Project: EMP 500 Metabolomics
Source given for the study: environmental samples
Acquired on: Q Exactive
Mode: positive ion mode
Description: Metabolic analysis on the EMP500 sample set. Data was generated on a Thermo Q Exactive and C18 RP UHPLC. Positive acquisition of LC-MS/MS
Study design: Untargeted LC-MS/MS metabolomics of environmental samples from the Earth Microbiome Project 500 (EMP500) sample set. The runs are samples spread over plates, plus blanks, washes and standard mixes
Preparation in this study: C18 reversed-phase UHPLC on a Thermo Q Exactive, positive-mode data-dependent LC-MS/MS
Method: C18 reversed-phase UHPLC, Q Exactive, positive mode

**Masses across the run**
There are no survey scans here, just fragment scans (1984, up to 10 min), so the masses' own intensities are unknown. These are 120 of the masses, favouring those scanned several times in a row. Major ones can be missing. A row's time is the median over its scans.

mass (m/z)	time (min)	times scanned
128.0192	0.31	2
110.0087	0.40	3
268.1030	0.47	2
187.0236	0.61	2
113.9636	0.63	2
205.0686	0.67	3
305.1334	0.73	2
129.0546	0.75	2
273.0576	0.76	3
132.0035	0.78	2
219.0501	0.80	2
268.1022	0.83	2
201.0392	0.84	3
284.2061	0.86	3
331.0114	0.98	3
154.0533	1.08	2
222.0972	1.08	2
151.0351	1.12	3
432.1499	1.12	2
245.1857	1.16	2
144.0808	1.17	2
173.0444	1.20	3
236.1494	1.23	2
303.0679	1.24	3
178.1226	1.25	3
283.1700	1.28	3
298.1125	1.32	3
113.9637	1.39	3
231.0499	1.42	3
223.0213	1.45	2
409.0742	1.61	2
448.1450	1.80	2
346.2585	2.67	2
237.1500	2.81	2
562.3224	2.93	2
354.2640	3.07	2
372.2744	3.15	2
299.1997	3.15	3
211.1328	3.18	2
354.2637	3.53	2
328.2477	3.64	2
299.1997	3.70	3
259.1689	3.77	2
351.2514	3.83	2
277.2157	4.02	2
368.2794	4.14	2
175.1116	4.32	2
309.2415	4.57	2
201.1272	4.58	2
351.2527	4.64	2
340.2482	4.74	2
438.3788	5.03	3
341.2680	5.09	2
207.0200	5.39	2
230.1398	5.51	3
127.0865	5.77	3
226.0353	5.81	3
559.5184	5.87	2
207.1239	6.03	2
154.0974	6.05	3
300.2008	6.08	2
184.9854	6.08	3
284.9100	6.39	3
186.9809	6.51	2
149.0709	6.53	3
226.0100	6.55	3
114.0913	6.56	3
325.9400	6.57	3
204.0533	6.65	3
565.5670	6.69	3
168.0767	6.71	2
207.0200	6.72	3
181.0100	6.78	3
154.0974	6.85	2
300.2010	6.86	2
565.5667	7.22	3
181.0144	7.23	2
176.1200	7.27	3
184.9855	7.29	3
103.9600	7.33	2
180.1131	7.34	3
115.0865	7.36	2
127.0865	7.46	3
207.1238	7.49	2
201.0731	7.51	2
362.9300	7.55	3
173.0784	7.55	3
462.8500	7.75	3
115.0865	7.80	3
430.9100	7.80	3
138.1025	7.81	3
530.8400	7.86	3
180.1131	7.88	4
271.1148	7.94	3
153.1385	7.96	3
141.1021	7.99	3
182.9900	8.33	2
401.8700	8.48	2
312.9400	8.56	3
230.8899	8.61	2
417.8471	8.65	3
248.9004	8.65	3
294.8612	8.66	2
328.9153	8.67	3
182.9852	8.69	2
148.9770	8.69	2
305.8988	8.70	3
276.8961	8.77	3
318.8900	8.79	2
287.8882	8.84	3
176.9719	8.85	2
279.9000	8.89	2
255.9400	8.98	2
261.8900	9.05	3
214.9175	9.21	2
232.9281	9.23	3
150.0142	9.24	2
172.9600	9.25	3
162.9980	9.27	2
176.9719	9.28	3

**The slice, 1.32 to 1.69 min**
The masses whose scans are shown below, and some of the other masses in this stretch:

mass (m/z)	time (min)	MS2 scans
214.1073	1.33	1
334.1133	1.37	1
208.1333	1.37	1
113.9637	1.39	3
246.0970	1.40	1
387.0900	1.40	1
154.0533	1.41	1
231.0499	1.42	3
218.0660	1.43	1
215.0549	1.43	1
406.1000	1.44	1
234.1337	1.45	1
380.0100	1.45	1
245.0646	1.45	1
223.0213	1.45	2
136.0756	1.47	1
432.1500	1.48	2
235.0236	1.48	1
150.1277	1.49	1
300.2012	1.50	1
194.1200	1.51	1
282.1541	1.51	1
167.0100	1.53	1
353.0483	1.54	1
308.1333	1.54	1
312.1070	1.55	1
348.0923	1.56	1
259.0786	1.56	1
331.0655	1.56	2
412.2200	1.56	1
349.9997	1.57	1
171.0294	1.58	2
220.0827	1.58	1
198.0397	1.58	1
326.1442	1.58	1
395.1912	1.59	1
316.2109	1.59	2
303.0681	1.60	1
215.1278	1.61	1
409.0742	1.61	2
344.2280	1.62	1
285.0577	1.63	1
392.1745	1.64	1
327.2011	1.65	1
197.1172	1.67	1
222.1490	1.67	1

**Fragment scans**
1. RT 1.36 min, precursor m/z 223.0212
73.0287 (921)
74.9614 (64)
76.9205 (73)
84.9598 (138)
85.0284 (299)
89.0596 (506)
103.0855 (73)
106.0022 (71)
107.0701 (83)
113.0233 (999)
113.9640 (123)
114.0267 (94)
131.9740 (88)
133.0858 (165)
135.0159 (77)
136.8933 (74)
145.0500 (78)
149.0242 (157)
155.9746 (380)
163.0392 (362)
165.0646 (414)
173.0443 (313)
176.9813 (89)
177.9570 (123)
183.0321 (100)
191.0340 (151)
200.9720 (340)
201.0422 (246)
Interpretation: Composition C8H8NaO6+; not identified further. Another ion of the same compound would help confirm this. Some main peaks are unassigned, so the spectrum may be mixed.

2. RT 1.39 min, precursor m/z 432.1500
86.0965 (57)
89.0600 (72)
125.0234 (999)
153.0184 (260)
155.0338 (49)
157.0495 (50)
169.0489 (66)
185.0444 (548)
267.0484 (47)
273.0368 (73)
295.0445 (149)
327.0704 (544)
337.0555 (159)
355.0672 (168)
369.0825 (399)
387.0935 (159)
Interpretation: Tentative composition C18H26NO11+.
Peaks: m/z 86.0965 C5H12N+; m/z 89.0600 C4H9O2+; m/z 125.0234 C6H5O3+; m/z 153.0184 C7H5O4+; m/z 155.0338 C7H7O4+; m/z 157.0495 C7H9O4+; m/z 169.0489 C8H9O4+; m/z 185.0444 C8H9O5+; m/z 327.0704 C14H15O9+; m/z 337.0555 C15H13O9+; m/z 355.0672 C15H15O10+; m/z 369.0825 C16H17O10+; m/z 387.0935 C16H19O11+

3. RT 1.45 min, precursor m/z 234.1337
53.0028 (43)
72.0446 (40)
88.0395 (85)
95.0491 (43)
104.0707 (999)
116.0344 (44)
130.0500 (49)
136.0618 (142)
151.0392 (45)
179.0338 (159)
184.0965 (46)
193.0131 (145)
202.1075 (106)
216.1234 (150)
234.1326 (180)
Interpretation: [M+H]+ of C10H19NO5; best candidate, uncertain: Methyl pantothenate, COC(=O)CCNC(=O)C(O)C(C)(C)CO.
Peaks: m/z 53.0028 C3HO+; m/z 72.0446 C3H6NO+; m/z 88.0395 C3H6NO2+; m/z 95.0491 C6H7O+; m/z 104.0707 C4H10NO2+; m/z 116.0344 C4H6NO3+; m/z 130.0500 C5H8NO3+; m/z 184.0965 C9H14NO3+; m/z 202.1075 C9H16NO4+; m/z 216.1234 C10H18NO4+; m/z 234.1326 C10H20NO5+ (precursor)
Candidates for C10H19NO5 [M+H]+, with the chance of each: 59% Methyl pantothenate, COC(=O)CCNC(=O)C(O)C(C)(C)CO; 41% none of these

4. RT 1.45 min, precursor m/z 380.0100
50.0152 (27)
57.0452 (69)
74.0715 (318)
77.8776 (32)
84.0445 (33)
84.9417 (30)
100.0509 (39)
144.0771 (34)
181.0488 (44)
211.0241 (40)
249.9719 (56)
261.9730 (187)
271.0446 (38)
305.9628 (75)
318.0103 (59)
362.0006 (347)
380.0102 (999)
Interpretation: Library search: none. Formula: undetermined. Neutral losses: H2O to 362.0006. Small ions: 84.0445 C4H6NO+, 74.0715 C2H8N3+, 57.0452 C2H5N2+.

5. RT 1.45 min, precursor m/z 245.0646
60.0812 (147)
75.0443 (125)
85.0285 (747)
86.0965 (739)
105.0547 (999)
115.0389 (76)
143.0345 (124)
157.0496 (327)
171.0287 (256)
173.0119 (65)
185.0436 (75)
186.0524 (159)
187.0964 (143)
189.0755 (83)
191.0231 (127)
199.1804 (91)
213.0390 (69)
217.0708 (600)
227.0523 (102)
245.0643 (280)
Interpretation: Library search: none. Formula: undetermined. Neutral losses: CO to 217.0708. Small ions: 115.0389 C5H7O3+, 105.0547 C4H9O3+, 85.0285 C4H5O2+, 75.0443 C3H7O2+. Often a marker: 85.0285 (the acylcarnitine marker); isomers are possible.

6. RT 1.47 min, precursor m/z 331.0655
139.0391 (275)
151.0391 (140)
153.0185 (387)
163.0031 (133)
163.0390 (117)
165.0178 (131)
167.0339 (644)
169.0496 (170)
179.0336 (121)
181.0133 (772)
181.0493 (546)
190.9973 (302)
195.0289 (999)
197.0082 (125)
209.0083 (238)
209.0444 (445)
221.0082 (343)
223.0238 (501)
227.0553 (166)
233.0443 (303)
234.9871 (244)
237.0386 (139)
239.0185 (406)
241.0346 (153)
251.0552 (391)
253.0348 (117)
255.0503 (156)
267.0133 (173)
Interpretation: Composition C13H15O10+; not identified further.
Peaks: m/z 139.0391 C7H7O3+; m/z 151.0391 C8H7O3+; m/z 153.0185 C7H5O4+; m/z 163.0390 C9H7O3+; m/z 165.0178 C8H5O4+; m/z 167.0339 C8H7O4+; m/z 169.0496 C8H9O4+; m/z 179.0336 C9H7O4+; m/z 181.0133 C8H5O5+; m/z 181.0493 C9H9O4+; m/z 195.0289 C9H7O5+; m/z 197.0082 C8H5O6+; m/z 209.0083 C9H5O6+; m/z 209.0444 C10H9O5+; m/z 223.0238 C10H7O6+; m/z 227.0553 C10H11O6+; m/z 233.0443 C12H9O5+; m/z 237.0386 C11H9O6+; m/z 239.0185 C10H7O7+; m/z 241.0346 C10H9O7+; m/z 251.0552 C12H11O6+; m/z 253.0348 C11H9O7+; m/z 255.0503 C11H11O7+; m/z 267.0133 C11H7O8+

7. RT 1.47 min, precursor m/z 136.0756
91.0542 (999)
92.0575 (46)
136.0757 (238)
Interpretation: Composition C8H10NO+; not identified further.
Peaks: m/z 91.0542 C7H7+; m/z 136.0757 C8H10NO+ (precursor)

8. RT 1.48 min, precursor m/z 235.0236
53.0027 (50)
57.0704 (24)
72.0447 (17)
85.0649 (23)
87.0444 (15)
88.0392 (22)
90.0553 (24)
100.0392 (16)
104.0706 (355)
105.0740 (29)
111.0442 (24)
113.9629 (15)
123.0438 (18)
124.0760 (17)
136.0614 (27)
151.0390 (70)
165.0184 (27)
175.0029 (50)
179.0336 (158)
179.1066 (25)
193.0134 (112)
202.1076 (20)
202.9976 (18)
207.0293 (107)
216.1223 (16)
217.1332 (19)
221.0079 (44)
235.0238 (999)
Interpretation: Tentative composition C11H7O6+.
Peaks: m/z 53.0027 C3HO+; m/z 151.0390 C8H7O3+; m/z 165.0184 C8H5O4+; m/z 179.0336 C9H7O4+; m/z 193.0134 C9H5O5+; m/z 207.0293 C10H7O5+; m/z 235.0238 C11H7O6+ (precursor)

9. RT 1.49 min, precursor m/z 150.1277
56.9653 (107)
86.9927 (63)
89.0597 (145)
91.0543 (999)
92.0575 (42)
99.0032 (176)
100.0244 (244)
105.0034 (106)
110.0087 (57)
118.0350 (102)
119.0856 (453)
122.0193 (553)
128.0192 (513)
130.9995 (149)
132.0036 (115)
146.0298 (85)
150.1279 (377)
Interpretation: Composition C10H16N+; not identified further.

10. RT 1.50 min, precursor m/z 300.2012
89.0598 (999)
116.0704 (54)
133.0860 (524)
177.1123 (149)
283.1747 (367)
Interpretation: C12H26O7, seen as [M+NH4]+; assigned to Hexaethylene glycol, OCCOCCOCCOCCOCCOCCO.
Peaks: m/z 89.0598 C4H9O2+ from *CCOCCO; m/z 133.0860 C6H13O3+ from *CCOCCOCCO; m/z 283.1747 C12H27O7+
Candidates for C12H26O7 [M+NH4]+, with the chance of each: 94% Hexaethylene glycol, OCCOCCOCCOCCOCCOCCO; 6% none of these

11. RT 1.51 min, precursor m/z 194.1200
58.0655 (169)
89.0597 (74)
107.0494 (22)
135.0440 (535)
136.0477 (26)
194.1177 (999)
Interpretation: C11H16NO2+; most likely C11H15NO2 as [M+H]+. No structure assigned.
Peaks: m/z 58.0655 C3H8N+; m/z 107.0494 C7H7O+; m/z 135.0440 C8H7O2+; m/z 194.1177 C11H16NO2+ (precursor)
Candidates for C11H15NO2 [M+H]+, with the chance of each: 20% Butyl 4-aminobenzoate, CCCCOC(=O)c1ccc(N)cc1; 4% pentyl pyridine-4-carboxylate, CCCCCOC(=O)c1ccncc1; 76% none of these

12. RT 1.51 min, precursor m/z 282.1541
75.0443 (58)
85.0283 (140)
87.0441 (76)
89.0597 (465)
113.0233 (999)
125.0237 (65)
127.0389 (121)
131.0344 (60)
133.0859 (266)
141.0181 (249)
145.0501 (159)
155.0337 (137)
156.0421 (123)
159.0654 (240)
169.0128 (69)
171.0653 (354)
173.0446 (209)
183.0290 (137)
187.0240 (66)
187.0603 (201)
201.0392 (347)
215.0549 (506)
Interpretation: Tentative composition C11H24NO7+.
Peaks: m/z 75.0443 C3H7O2+; m/z 85.0283 C4H5O2+; m/z 87.0441 C4H7O2+; m/z 89.0597 C4H9O2+; m/z 113.0233 C5H5O3+; m/z 125.0237 C6H5O3+; m/z 127.0389 C6H7O3+; m/z 131.0344 C5H7O4+; m/z 133.0859 C6H13O3+; m/z 141.0181 C6H5O4+; m/z 145.0501 C6H9O4+; m/z 155.0337 C7H7O4+; m/z 171.0653 C8H11O4+; m/z 187.0603 C8H11O5+

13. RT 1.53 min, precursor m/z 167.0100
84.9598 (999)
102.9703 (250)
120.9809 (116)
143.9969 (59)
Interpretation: Reads as calcium adduct ion (CaC3H8N2O2Na+).

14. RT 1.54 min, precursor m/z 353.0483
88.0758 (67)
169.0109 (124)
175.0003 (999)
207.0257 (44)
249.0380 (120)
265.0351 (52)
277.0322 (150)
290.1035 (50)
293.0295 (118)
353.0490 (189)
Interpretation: Tentative composition C13H14NaO10+. Another ion of the same compound would help confirm this.
Peaks: m/z 169.0109 C5H6NaO5+; m/z 175.0003 C7H4NaO4+; m/z 207.0257 C8H8NaO5+; m/z 249.0380 C10H10NaO6+; m/z 265.0351 C12H9O7+; m/z 277.0322 C11H10NaO7+; m/z 293.0295 C13H9O8+; m/z 353.0490 C13H14NaO10+ (precursor)

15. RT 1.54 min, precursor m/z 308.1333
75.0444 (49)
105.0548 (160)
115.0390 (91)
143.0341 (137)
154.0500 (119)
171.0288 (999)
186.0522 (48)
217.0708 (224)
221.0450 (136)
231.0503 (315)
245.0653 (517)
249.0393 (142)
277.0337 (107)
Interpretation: C12H22NO8+; most likely C12H18O8 as [M+NH4]+. No structure assigned.
Peaks: m/z 75.0444 C3H7O2+; m/z 105.0548 C4H9O3+; m/z 115.0390 C5H7O3+; m/z 143.0341 C6H7O4+; m/z 154.0500 C7H8NO3+; m/z 217.0708 C9H13O6+; m/z 231.0503 C9H11O7+; m/z 245.0653 C10H13O7+

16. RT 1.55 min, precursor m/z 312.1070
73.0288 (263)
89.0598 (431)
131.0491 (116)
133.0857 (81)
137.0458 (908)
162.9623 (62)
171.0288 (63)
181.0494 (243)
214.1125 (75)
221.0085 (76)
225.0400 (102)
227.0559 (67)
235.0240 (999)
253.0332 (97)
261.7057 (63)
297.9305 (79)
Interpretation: Tentative composition C14H18NO7+.
Peaks: m/z 73.0288 C3H5O2+; m/z 89.0598 C4H9O2+; m/z 131.0491 C9H7O+; m/z 133.0857 C6H13O3+; m/z 171.0288 C7H7O5+; m/z 181.0494 C9H9O4+; m/z 225.0400 C10H9O6+; m/z 227.0559 C10H11O6+; m/z 235.0240 C11H7O6+; m/z 253.0332 C11H9O7+

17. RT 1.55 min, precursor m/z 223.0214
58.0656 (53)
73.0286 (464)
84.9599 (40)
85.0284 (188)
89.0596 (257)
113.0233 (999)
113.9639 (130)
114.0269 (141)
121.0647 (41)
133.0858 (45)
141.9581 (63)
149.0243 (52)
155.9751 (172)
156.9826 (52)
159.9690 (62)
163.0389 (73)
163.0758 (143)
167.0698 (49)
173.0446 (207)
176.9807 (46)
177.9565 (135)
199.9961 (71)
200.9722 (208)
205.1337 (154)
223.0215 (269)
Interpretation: Tentative composition C8H8NaO6+. Another ion of the same compound would help confirm this.
Peaks: m/z 73.0286 C3H5O2+; m/z 85.0284 C4H5O2+; m/z 113.0233 C5H5O3+; m/z 149.0243 C8H5O3+; m/z 223.0215 C8H8NaO6+ (precursor)

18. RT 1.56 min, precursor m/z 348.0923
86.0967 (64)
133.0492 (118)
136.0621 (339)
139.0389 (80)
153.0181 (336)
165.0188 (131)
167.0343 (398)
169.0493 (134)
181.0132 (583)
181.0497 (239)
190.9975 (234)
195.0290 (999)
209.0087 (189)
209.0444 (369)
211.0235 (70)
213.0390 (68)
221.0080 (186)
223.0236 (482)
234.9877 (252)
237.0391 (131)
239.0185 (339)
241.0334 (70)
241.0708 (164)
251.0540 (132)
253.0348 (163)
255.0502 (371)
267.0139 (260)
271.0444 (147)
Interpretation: Tentative composition C13H18NO10+.
Peaks: m/z 86.0967 C5H12N+; m/z 133.0492 C5H9O4+; m/z 139.0389 C7H7O3+; m/z 153.0181 C7H5O4+; m/z 165.0188 C8H5O4+; m/z 167.0343 C8H7O4+; m/z 169.0493 C8H9O4+; m/z 181.0132 C8H5O5+; m/z 181.0497 C9H9O4+; m/z 195.0290 C9H7O5+; m/z 209.0444 C10H9O5+; m/z 211.0235 C9H7O6+; m/z 213.0390 C9H9O6+; m/z 223.0236 C10H7O6+; m/z 237.0391 C11H9O6+; m/z 239.0185 C10H7O7+; m/z 241.0334 C10H9O7+; m/z 241.0708 C11H13O6+; m/z 251.0540 C12H11O6+; m/z 253.0348 C11H9O7+; m/z 255.0502 C11H11O7+; m/z 267.0139 C11H7O8+; m/z 271.0444 C11H11O8+

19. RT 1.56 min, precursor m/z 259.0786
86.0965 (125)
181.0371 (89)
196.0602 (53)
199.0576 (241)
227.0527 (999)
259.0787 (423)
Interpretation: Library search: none. Formula: undetermined. Neutral losses: CH4O to 227.0527, C2H4O2 to 199.0576.

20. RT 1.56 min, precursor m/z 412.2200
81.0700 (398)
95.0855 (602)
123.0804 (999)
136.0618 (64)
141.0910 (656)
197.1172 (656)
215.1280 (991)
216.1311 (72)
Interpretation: Composition C17H34NO10+; not identified further.
Peaks: m/z 81.0700 C6H9+; m/z 95.0855 C7H11+; m/z 123.0804 C8H11O+; m/z 141.0910 C8H13O2+; m/z 197.1172 C11H17O3+; m/z 215.1280 C11H19O4+

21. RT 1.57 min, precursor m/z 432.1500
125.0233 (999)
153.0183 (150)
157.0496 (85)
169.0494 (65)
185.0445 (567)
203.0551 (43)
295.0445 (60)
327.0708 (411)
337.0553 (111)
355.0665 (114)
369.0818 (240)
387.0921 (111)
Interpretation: Tentative composition C18H26NO11+.
Peaks: m/z 125.0233 C6H5O3+; m/z 153.0183 C7H5O4+; m/z 157.0496 C7H9O4+; m/z 169.0494 C8H9O4+; m/z 185.0445 C8H9O5+; m/z 203.0551 C8H11O6+; m/z 327.0708 C14H15O9+; m/z 337.0553 C15H13O9+; m/z 355.0665 C15H15O10+; m/z 369.0818 C16H17O10+; m/z 387.0921 C16H19O11+

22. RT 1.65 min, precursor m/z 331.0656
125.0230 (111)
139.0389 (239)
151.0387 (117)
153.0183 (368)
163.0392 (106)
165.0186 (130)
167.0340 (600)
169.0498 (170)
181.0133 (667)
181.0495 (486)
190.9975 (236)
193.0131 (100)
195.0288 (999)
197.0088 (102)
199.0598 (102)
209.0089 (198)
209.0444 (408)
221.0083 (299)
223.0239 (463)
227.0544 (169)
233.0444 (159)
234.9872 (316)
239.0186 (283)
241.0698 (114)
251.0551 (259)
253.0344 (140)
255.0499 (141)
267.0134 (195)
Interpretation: Composition C13H15O10+; not identified further.
Peaks: m/z 125.0230 C6H5O3+; m/z 139.0389 C7H7O3+; m/z 151.0387 C8H7O3+; m/z 153.0183 C7H5O4+; m/z 163.0392 C9H7O3+; m/z 165.0186 C8H5O4+; m/z 167.0340 C8H7O4+; m/z 169.0498 C8H9O4+; m/z 181.0133 C8H5O5+; m/z 181.0495 C9H9O4+; m/z 193.0131 C9H5O5+; m/z 195.0288 C9H7O5+; m/z 197.0088 C8H5O6+; m/z 199.0598 C9H11O5+; m/z 209.0089 C9H5O6+; m/z 209.0444 C10H9O5+; m/z 223.0239 C10H7O6+; m/z 227.0544 C10H11O6+; m/z 233.0444 C12H9O5+; m/z 239.0186 C10H7O7+; m/z 241.0698 C11H13O6+; m/z 251.0551 C12H11O6+; m/z 253.0344 C11H9O7+; m/z 255.0499 C11H11O7+; m/z 267.0134 C11H7O8+

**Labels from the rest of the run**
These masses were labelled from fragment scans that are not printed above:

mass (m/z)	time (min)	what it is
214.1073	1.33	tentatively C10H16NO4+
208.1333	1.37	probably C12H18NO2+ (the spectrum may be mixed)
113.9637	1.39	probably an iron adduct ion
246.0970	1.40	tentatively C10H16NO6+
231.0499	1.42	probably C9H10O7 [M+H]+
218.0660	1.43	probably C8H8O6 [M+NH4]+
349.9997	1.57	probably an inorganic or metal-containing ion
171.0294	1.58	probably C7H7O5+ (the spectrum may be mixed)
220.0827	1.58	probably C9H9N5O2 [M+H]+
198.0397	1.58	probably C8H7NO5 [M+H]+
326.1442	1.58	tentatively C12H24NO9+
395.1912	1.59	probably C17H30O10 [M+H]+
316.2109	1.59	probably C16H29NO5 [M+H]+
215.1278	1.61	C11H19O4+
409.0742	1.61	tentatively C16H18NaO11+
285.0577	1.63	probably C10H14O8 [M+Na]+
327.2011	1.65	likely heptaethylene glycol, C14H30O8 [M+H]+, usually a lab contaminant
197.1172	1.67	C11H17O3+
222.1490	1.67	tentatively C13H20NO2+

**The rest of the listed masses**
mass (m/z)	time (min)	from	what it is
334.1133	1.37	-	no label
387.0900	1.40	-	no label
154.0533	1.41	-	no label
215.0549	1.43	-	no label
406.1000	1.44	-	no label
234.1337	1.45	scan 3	tentatively Methyl pantothenate, C10H19NO5 [M+H]+
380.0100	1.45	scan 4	no label
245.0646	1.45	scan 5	no label
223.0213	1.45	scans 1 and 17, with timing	probably [M+Na]+ of the molecule that gives 218.0660 (C8H8O6)
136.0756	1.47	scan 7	C8H10NO+
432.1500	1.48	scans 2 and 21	tentatively C18H26NO11+
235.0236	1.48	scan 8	tentatively C11H7O6+
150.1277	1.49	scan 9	probably C10H16N+
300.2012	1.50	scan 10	Hexaethylene glycol, C12H26O7 [M+NH4]+, usually a lab contaminant
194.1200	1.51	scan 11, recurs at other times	probably C11H15NO2 [M+H]+ (perhaps background, or a peak's tail)
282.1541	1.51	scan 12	tentatively C11H24NO7+
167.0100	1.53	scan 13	probably a calcium adduct ion
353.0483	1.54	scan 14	tentatively C13H14NaO10+
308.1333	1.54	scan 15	probably C12H18O8 [M+NH4]+
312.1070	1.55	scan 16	tentatively C14H18NO7+
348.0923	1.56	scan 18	tentatively C13H18NO10+
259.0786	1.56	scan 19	no label
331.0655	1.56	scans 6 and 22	C13H15O10+
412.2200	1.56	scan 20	C17H34NO10+
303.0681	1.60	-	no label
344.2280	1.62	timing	probably [M+NH4]+ of the molecule that gives 327.2011 (likely heptaethylene glycol), usually a lab contaminant
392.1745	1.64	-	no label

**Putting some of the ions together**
- At 1.43 min, 2 masses probably come from one molecule, C8H8O6: 218.0660 [M+NH4]+ and 223.0213 [M+Na]+.
- At 1.65 min, 2 masses probably come from one molecule, likely heptaethylene glycol (C14H30O8), usually a lab contaminant: 327.2011 [M+H]+ and 344.2280 [M+NH4]+.